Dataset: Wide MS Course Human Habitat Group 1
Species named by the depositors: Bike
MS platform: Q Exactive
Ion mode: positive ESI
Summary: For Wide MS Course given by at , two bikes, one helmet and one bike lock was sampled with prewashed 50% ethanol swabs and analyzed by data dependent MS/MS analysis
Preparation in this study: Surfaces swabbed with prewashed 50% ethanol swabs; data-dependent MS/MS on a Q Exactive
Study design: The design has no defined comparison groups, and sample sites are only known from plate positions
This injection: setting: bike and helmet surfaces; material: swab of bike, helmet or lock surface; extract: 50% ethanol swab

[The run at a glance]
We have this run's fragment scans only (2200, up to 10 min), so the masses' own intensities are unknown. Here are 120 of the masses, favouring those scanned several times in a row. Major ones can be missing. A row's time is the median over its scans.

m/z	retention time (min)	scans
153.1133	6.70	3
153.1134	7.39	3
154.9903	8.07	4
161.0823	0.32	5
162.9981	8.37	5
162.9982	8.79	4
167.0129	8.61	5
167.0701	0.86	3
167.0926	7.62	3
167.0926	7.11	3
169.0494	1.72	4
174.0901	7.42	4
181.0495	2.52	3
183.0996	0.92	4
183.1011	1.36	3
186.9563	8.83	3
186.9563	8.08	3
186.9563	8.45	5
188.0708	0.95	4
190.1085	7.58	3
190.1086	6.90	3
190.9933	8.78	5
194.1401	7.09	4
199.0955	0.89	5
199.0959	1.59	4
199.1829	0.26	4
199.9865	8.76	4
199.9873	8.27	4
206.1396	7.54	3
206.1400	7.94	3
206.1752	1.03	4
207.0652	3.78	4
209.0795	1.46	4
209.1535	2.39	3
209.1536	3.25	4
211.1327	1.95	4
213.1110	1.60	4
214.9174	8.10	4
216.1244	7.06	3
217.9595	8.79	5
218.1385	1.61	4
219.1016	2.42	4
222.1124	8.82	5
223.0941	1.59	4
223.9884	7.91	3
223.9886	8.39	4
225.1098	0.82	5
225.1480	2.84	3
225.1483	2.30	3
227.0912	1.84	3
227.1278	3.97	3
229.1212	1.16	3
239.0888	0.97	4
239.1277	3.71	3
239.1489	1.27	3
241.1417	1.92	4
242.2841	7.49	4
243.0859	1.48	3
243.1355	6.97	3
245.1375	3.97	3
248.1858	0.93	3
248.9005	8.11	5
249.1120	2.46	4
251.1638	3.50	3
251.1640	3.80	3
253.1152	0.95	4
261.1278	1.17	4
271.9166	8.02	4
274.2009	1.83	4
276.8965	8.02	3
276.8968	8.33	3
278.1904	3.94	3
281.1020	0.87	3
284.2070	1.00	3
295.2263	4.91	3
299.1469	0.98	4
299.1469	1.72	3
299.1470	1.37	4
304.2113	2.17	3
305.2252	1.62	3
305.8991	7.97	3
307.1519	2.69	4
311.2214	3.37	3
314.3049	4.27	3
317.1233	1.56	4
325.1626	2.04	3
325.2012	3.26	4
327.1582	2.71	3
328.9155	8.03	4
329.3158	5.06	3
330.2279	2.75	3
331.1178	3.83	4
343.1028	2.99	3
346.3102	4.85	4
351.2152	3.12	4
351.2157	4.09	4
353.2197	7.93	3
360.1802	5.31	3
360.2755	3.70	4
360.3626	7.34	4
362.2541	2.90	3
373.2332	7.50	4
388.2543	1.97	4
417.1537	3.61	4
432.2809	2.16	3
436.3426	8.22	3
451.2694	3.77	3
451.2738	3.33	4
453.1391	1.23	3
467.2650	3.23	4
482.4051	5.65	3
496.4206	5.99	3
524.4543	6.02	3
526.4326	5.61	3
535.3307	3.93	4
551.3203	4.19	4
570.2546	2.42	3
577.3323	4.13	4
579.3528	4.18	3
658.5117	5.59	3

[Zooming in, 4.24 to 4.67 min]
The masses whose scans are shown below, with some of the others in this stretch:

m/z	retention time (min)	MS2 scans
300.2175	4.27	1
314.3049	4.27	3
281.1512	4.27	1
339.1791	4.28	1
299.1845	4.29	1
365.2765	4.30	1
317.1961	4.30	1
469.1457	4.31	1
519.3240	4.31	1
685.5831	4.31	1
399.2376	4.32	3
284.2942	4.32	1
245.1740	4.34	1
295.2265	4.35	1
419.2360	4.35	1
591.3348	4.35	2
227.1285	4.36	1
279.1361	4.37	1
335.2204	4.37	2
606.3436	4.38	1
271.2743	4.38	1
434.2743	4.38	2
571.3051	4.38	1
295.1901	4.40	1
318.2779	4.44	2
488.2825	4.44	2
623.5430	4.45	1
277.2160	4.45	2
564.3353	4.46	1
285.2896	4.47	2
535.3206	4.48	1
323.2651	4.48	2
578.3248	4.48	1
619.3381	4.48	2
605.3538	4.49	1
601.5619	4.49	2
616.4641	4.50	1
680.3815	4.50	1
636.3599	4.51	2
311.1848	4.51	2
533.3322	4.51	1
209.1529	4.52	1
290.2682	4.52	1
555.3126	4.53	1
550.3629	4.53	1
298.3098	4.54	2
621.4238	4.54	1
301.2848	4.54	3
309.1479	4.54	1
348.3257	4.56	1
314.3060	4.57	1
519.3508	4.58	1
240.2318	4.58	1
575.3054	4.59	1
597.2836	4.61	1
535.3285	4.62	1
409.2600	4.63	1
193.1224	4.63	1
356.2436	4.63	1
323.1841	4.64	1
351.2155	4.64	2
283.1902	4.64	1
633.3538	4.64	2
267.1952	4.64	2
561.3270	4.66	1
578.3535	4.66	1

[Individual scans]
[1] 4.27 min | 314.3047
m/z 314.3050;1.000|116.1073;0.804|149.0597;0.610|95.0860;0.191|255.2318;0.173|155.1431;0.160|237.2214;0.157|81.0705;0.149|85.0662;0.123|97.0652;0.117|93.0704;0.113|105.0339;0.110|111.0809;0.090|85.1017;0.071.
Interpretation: Ion formula probably C19H40NO2+. Confidence 0.86.
Peak assignments:
  81.0705 C6H9+
  85.1017 C6H13+
  93.0704 C7H9+
  95.0860 C7H11+
  97.0652 C6H9O+
  111.0809 C7H11O+
  116.1073 C6H14NO+
  155.1431 C10H19O+
  237.2214 C16H29O+
  255.2318 C16H31O2+ (loss of C3H9N)
  314.3050 precursor

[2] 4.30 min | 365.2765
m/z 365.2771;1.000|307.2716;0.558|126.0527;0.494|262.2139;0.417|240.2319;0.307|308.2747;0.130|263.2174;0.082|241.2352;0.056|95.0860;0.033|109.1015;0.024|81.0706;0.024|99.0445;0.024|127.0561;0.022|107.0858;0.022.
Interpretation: [M+Na]+ of C19H38N2O3; probably Lauramidopropyl betaine, CCCCCCCCCCCC(=O)NCCC[N+](C)(C)CC(=O)[O-] or a near isomer. Confidence 0.84.
Peak assignments:
  81.0706 C6H9+
  95.0860 C7H11+
  99.0445 C5H7O2+
  109.1015 C8H13+
  126.0527 C4H9NNaO2+
  240.2319 C15H30NO+
  262.2139 C15H29NNaO+
  307.2716 C17H36N2NaO+ (loss of C2H2O2)
  365.2771 precursor

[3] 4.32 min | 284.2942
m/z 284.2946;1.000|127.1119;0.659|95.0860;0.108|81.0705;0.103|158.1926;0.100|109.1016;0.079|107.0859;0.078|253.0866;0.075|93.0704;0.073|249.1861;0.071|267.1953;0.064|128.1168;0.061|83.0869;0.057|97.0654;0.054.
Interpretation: Ion formula probably C18H38NO+. Confidence 0.82.
Peak assignments:
  81.0705 C6H9+
  93.0704 C7H9+
  95.0860 C7H11+
  97.0654 C6H9O+
  107.0859 C8H11+
  109.1016 C8H13+
  127.1119 C8H15O+
  284.2946 precursor

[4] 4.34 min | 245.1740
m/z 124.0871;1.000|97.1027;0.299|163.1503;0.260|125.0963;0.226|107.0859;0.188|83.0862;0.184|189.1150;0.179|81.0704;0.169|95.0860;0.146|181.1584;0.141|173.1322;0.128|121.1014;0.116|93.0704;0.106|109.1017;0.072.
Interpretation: The ion is C13H25O4+.

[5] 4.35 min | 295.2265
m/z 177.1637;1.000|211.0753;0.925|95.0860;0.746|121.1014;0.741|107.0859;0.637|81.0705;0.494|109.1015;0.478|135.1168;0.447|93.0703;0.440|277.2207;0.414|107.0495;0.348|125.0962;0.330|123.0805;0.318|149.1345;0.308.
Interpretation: C18H31O3+; most likely C18H30O3 as [M+H]+. No structure assigned. Confidence 0.92.
Peak assignments:
  81.0705 C6H9+
  93.0703 C7H9+
  95.0860 C7H11+
  107.0495 C7H7O+
  107.0859 C8H11+
  109.1015 C8H13+
  135.1168 C10H15+
  177.1637 C13H21+

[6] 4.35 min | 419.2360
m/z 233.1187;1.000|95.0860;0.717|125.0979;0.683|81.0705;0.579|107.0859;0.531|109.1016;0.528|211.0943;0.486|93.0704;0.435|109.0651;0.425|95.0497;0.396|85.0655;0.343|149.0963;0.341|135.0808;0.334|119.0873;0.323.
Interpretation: Fragments with one fitting formula: 149.0963 C10H13O+, 109.1016 C8H13+, 109.0651 C7H9O+, 107.0859 C8H11+, 95.0860 C7H11+, 95.0497 C6H7O+, 93.0704 C7H9+, 85.0655 C5H9O+, 81.0705 C6H9+. No formula scored well. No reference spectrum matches.

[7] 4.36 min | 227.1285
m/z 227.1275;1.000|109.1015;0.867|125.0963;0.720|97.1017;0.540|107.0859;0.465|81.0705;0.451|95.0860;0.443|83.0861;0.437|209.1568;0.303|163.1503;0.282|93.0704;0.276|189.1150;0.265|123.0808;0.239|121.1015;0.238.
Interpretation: The ion is C12H19O4+. Confidence 0.99.
Peak assignments:
  81.0705 C6H9+
  83.0861 C6H11+
  93.0704 C7H9+
  95.0860 C7H11+
  97.1017 C7H13+
  107.0859 C8H11+
  109.1015 C8H13+
  227.1275 precursor

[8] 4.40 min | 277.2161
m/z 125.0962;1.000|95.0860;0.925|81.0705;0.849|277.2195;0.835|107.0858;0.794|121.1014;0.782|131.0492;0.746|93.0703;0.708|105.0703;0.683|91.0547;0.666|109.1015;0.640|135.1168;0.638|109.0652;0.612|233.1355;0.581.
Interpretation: The ion is C18H29O2+. Confidence 1.00.
Peak assignments:
  81.0705 C6H9+
  91.0547 C7H7+
  93.0703 C7H9+
  95.0860 C7H11+
  105.0703 C8H9+
  107.0858 C8H11+
  109.0652 C7H9O+
  109.1015 C8H13+
  131.0492 C9H7O+
  135.1168 C10H15+
  277.2195 precursor

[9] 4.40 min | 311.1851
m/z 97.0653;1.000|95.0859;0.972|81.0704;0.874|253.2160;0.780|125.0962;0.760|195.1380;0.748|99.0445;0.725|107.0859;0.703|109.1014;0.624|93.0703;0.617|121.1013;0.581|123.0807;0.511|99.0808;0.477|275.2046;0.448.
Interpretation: The ion is C17H27O5+. Confidence 0.97.
Peak assignments:
  81.0704 C6H9+
  93.0703 C7H9+
  95.0859 C7H11+
  97.0653 C6H9O+
  99.0445 C5H7O2+
  99.0808 C6H11O+
  107.0859 C8H11+
  109.1014 C8H13+
  195.1380 C12H19O2+

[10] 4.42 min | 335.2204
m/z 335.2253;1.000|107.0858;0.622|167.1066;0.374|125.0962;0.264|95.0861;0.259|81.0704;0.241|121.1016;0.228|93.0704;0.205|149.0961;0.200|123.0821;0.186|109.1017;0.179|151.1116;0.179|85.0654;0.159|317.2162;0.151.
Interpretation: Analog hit: FA 18:3;O2 | [M+H-H2O]+ | delta +42.0106 | +C2H2O. That gives C20H31O4+. The link is tentative.
Peak assignments:
  81.0704 C6H9+
  85.0654 C5H9O+
  93.0704 C7H9+
  95.0861 C7H11+
  107.0858 C8H11+
  109.1017 C8H13+
  149.0961 C10H13O+
  151.1116 C10H15O+
  167.1066 C10H15O2+
  335.2253 precursor

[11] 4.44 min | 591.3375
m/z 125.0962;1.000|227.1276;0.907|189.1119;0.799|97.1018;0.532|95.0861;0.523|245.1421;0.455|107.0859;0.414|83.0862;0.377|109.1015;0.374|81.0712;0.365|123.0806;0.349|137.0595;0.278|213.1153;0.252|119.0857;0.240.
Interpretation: Fragments with one fitting formula: 119.0857 C9H11+, 109.1015 C8H13+, 107.0859 C8H11+, 97.1018 C7H13+, 95.0861 C7H11+, 83.0862 C6H11+. No formula scored well. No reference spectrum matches.

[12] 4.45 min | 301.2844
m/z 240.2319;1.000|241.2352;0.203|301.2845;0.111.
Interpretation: [M+H]+ of C17H36N2O2; probably lauramidopropyl dimethylamine oxide, CCCCCCCCCCCC(=O)NCCC[N+](C)(C)[O-] or a near isomer. Confidence 0.76. Likely class: Fatty Acyls.
Peak assignments:
  240.2319 C15H30NO+ (loss of C2H7NO)
  301.2845 precursor

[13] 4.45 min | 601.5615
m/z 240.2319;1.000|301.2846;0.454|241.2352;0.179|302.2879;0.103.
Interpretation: Comes out with scan 12, and the two masses fit one molecule, C17H36N2O2, as [M+H]+ there and [2M+H]+ here. The ion is then C34H73N4O4+.
Peak assignments:
  240.2319 C15H30NO+
  301.2846 C17H37N2O2+

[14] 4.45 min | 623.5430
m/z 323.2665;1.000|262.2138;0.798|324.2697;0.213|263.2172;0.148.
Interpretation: Ion formula probably C34H72N4NaO4+. Confidence 0.51.

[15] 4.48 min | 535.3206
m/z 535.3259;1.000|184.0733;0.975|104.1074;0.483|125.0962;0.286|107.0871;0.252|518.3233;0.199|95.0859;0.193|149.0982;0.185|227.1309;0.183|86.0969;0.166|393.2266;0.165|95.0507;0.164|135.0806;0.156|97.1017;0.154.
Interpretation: Fragments with one fitting formula: 104.1074 C5H14NO+, 97.1017 C7H13+, 95.0859 C7H11+, 86.0969 C5H12N+. Commonly read as 104.1074 (choline), though other structures fit. No formula scored well. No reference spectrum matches.

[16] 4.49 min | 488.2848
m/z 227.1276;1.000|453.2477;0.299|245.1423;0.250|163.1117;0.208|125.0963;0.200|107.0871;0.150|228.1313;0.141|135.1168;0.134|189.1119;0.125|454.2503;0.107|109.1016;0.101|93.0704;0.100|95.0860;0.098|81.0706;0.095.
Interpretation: Mass differences fit H2O + NH3 to 453.2477. Fragments with one fitting formula: 135.1168 C10H15+, 109.1016 C8H13+, 95.0860 C7H11+, 93.0704 C7H9+, 81.0706 C6H9+. No formula scored well. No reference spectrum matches.

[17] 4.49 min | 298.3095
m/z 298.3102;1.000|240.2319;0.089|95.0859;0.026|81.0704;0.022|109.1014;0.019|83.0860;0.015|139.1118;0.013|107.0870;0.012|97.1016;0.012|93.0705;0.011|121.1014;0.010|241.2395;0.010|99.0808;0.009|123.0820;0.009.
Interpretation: Ion formula probably C19H40NO+. Confidence 0.81.
Peak assignments:
  81.0704 C6H9+
  83.0860 C6H11+
  93.0705 C7H9+
  95.0859 C7H11+
  97.1016 C7H13+
  99.0808 C6H11O+
  109.1014 C8H13+
  139.1118 C9H15O+
  240.2319 C15H30NO+ (loss of C4H10)
  298.3102 precursor

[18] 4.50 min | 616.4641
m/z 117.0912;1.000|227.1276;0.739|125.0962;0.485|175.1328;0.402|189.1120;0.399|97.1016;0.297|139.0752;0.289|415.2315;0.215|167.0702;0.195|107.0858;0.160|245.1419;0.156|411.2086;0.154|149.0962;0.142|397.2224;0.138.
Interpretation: [M+NH4]+ of C30H62O11; best candidate, uncertain: PPG (10), CC(O)COC(C)COC(C)COC(C)COC(C)COC(C)COC(C)COC(C)COC(C)COC(C)CO. This scan alone may not settle the call. Confidence 0.59.
Candidates for C30H62O11 [M+NH4]+, with the chance of each:
  PPG (10), CC(O)COC(C)COC(C)COC(C)COC(C)COC(C)COC(C)COC(C)COC(C)COC(C)CO, p=0.59
  CC(O)COC(C)COC(C)COC(C)COC(C)COCC(C)OCC(C)OCC(C)OCC(C)OCC(C)O, p=0.05
  something else, p=0.36
Peak assignments:
  97.1016 C7H13+
  107.0858 C8H11+
  117.0912 C6H13O2+
  139.0752 C8H11O2+
  149.0962 C10H13O+
  167.0702 C9H11O3+
  175.1328 C9H19O3+
  189.1120 C9H17O4+
  227.1276 C12H19O4+
  245.1419 C15H19NO2+•

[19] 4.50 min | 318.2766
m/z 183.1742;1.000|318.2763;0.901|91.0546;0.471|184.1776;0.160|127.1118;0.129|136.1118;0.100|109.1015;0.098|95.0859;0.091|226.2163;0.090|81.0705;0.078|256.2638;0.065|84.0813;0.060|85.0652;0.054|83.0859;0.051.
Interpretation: Fragments with one fitting formula: 127.1118 C8H15O+, 109.1015 C8H13+, 95.0859 C7H11+, 91.0546 C7H7+, 85.0652 C5H9O+, 84.0813 C5H10N+, 83.0859 C6H11+, 81.0705 C6H9+. Commonly read as 91.0546 (benzyl or tropylium), though other structures fit. No formula scored well. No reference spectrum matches.

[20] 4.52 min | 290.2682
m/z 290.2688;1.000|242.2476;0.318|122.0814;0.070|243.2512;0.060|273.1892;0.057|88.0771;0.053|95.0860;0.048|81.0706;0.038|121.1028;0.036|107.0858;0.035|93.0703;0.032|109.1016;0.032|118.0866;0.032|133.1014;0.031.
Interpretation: Ion formula probably C16H36NO3+. This scan alone may not settle the call. Confidence 0.78.
Candidates for C16H32O3 [M+NH4]+, with the chance of each:
  16-hydroxypalmitic acid, O=C(O)CCCCCCCCCCCCCCCO, p=0.13
  something else, p=0.87
Peak assignments:
  81.0706 C6H9+
  93.0703 C7H9+
  95.0860 C7H11+
  107.0858 C8H11+
  109.1016 C8H13+
  118.0866 C5H12NO2+
  122.0814 C4H12NO3+
  133.1014 C10H13+
  242.2476 C15H32NO+ (loss of CH4O2)
  290.2688 precursor

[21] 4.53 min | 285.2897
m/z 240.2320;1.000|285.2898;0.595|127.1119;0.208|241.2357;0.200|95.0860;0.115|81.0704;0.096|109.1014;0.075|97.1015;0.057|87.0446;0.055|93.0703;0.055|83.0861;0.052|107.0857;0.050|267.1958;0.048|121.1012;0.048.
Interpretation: [M+H]+ of C17H36N2O; a weak lead is N-[3-(Dimethylamino)propyl]dodecanamide, CCCCCCCCCCCC(=O)NCCCN(C)C or something close to it. This scan alone may not settle the call. Confidence 0.51.
Peak assignments:
  81.0704 C6H9+
  83.0861 C6H11+
  93.0703 C7H9+
  95.0860 C7H11+
  97.1015 C7H13+
  107.0857 C8H11+
  109.1014 C8H13+
  127.1119 C8H15O+
  240.2320 C15H30NO+ (loss of C2H7N)
  285.2898 precursor

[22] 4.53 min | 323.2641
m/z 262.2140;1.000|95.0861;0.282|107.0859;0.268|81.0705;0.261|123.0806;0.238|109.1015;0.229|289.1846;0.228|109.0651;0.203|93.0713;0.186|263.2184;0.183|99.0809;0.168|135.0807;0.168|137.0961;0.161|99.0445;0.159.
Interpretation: Fragments with one fitting formula: 109.1015 C8H13+, 109.0651 C7H9O+, 107.0859 C8H11+, 99.0809 C6H11O+, 99.0445 C5H7O2+, 95.0861 C7H11+, 81.0705 C6H9+. No formula scored well. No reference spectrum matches.

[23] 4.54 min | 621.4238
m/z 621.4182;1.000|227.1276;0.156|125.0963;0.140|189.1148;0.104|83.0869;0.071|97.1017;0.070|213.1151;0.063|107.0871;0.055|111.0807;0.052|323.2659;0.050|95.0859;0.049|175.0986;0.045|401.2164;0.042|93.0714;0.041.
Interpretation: Fragments with one fitting formula: 111.0807 C7H11O+, 97.1017 C7H13+, 95.0859 C7H11+. No formula scored well. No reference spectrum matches.

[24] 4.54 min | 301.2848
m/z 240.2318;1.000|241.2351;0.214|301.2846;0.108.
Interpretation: [M+H]+ of C17H36N2O2; probably lauramidopropyl dimethylamine oxide, CCCCCCCCCCCC(=O)NCCC[N+](C)(C)[O-] or a near isomer. Confidence 0.76. Likely class: Fatty Acyls.
Peak assignments:
  240.2318 C15H30NO+ (loss of C2H7NO)
  301.2846 precursor

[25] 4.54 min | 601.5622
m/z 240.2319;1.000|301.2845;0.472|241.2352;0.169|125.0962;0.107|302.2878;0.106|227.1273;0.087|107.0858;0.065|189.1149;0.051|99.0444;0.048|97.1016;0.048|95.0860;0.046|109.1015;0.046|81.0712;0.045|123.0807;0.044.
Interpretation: Elutes with scan 12, and the two masses fit one molecule, C17H36N2O2, as [M+H]+ there and [2M+H]+ here. The ion is then C34H73N4O4+.
Peak assignments:
  95.0860 C7H11+
  97.1016 C7H13+
  99.0444 C5H7O2+
  107.0858 C8H11+
  109.1015 C8H13+
  227.1273 C12H19O4+
  240.2319 C15H30NO+
  301.2845 C17H37N2O2+

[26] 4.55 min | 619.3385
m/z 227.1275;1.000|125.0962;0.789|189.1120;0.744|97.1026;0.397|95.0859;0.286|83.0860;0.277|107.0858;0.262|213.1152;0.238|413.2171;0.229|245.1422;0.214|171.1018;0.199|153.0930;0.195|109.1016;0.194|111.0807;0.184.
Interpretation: Fragments with one fitting formula: 171.1018 C9H15O3+, 111.0807 C7H11O+, 109.1016 C8H13+, 107.0858 C8H11+, 95.0859 C7H11+, 83.0860 C6H11+. No formula scored well. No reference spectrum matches.

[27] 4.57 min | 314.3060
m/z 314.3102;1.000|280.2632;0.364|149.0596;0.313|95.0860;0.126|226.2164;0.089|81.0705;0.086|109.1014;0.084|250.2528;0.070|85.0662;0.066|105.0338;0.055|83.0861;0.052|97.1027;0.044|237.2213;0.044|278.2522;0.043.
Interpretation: Fragments with one fitting formula: 109.1014 C8H13+, 95.0860 C7H11+, 83.0861 C6H11+, 81.0705 C6H9+. No formula scored well. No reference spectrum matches.

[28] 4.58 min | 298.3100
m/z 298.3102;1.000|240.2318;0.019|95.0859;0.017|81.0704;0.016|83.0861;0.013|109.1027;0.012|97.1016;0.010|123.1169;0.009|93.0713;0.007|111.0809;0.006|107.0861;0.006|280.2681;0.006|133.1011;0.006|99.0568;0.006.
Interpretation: Ion formula probably C19H40NO+. Confidence 0.81.
Peak assignments:
  81.0704 C6H9+
  83.0861 C6H11+
  95.0859 C7H11+
  97.1016 C7H13+
  107.0861 C8H11+
  111.0809 C7H11O+
  123.1169 C9H15+
  240.2318 C15H30NO+ (loss of C4H10)
  298.3102 precursor

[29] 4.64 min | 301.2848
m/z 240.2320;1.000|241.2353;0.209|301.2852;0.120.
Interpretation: [M+H]+ of C17H36N2O2; probably lauramidopropyl dimethylamine oxide, CCCCCCCCCCCC(=O)NCCC[N+](C)(C)[O-] or a near isomer. Confidence 0.76.
Peak assignments:
  240.2320 C15H30NO+ (loss of C2H7NO)
  301.2852 precursor

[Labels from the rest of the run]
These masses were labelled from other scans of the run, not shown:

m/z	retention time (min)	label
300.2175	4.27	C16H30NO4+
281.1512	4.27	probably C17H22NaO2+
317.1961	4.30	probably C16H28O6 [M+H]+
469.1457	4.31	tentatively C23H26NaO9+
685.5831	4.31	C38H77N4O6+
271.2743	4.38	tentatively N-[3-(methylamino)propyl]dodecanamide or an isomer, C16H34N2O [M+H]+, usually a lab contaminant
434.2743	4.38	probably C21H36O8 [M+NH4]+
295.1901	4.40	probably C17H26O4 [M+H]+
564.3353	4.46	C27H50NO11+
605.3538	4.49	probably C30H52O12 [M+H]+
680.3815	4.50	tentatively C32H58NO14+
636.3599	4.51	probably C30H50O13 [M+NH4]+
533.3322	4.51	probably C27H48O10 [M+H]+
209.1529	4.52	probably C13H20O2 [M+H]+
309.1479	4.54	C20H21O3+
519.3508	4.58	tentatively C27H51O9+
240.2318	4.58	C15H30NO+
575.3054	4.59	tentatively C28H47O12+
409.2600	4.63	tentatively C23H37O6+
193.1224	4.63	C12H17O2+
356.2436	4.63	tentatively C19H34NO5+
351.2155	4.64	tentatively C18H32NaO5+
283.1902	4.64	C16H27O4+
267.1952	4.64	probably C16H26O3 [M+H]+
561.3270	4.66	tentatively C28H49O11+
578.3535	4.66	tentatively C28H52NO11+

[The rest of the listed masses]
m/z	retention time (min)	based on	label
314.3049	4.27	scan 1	tentatively C19H40NO2+
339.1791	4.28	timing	probably [M+Na]+ of the molecule that gives 317.1961 (C16H28O6)
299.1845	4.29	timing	probably [M+H-H2O]+ of the molecule that gives 317.1961 (C16H28O6)
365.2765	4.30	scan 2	likely Lauramidopropyl betaine or an isomer, C19H38N2O3 [M+Na]+, usually a lab contaminant
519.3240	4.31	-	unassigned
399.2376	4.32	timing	probably [M+H-H2O]+ of the molecule that gives 434.2743 (C21H36O8)
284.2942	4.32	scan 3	tentatively C18H38NO+
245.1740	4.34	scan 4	probably C13H25O4+
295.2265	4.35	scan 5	probably C18H30O3 [M+H]+
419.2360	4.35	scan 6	unassigned
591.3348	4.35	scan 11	unassigned
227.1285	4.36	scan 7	C12H19O4+
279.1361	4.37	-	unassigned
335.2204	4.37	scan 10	C20H31O4+
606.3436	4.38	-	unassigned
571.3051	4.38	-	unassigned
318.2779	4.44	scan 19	unassigned
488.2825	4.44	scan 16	unassigned
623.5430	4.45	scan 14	tentatively C34H72N4NaO4+
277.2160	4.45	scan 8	C18H29O2+
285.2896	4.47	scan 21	tentatively N-[3-(Dimethylamino)propyl]dodecanamide or an isomer, C17H36N2O [M+H]+, usually a lab contaminant
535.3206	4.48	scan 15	unassigned
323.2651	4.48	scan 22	unassigned
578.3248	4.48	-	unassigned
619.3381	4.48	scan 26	unassigned
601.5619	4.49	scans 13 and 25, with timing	probably [2M+H]+ of the molecule that gives 301.2848 (likely lauramidopropyl dimethylamine oxide or an isomer), usually a lab contaminant
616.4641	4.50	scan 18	tentatively PPG (10), C30H62O11 [M+NH4]+, usually a lab contaminant
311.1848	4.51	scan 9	C17H27O5+
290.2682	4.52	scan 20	tentatively C16H36NO3+
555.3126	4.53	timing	probably [M+Na]+ of the molecule that gives 533.3322 (C27H48O10)
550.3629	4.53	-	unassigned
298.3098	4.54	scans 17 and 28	tentatively C19H40NO+
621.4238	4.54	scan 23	unassigned
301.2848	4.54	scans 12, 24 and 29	likely lauramidopropyl dimethylamine oxide or an isomer, C17H36N2O2 [M+H]+, usually a lab contaminant
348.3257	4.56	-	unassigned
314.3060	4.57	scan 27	unassigned
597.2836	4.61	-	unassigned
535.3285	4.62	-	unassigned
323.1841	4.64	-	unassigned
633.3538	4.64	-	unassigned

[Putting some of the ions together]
- At 4.30 min, 3 masses probably come from one molecule, C16H28O6: 317.1961 [M+H]+, 339.1791 [M+Na]+ and 299.1845 [M+H-H2O]+.
- At 4.38 min, 2 masses probably come from one molecule, C21H36O8: 434.2743 [M+NH4]+ and 399.2376 [M+H-H2O]+.
- At 4.51 min, 2 masses probably come from one molecule, C27H48O10: 533.3322 [M+H]+ and 555.3126 [M+Na]+.
- At 4.54 min, 2 masses probably come from one molecule, likely lauramidopropyl dimethylamine oxide or an isomer (C17H36N2O2), usually a lab contaminant: 301.2848 [M+H]+ and 601.5619 [2M+H]+.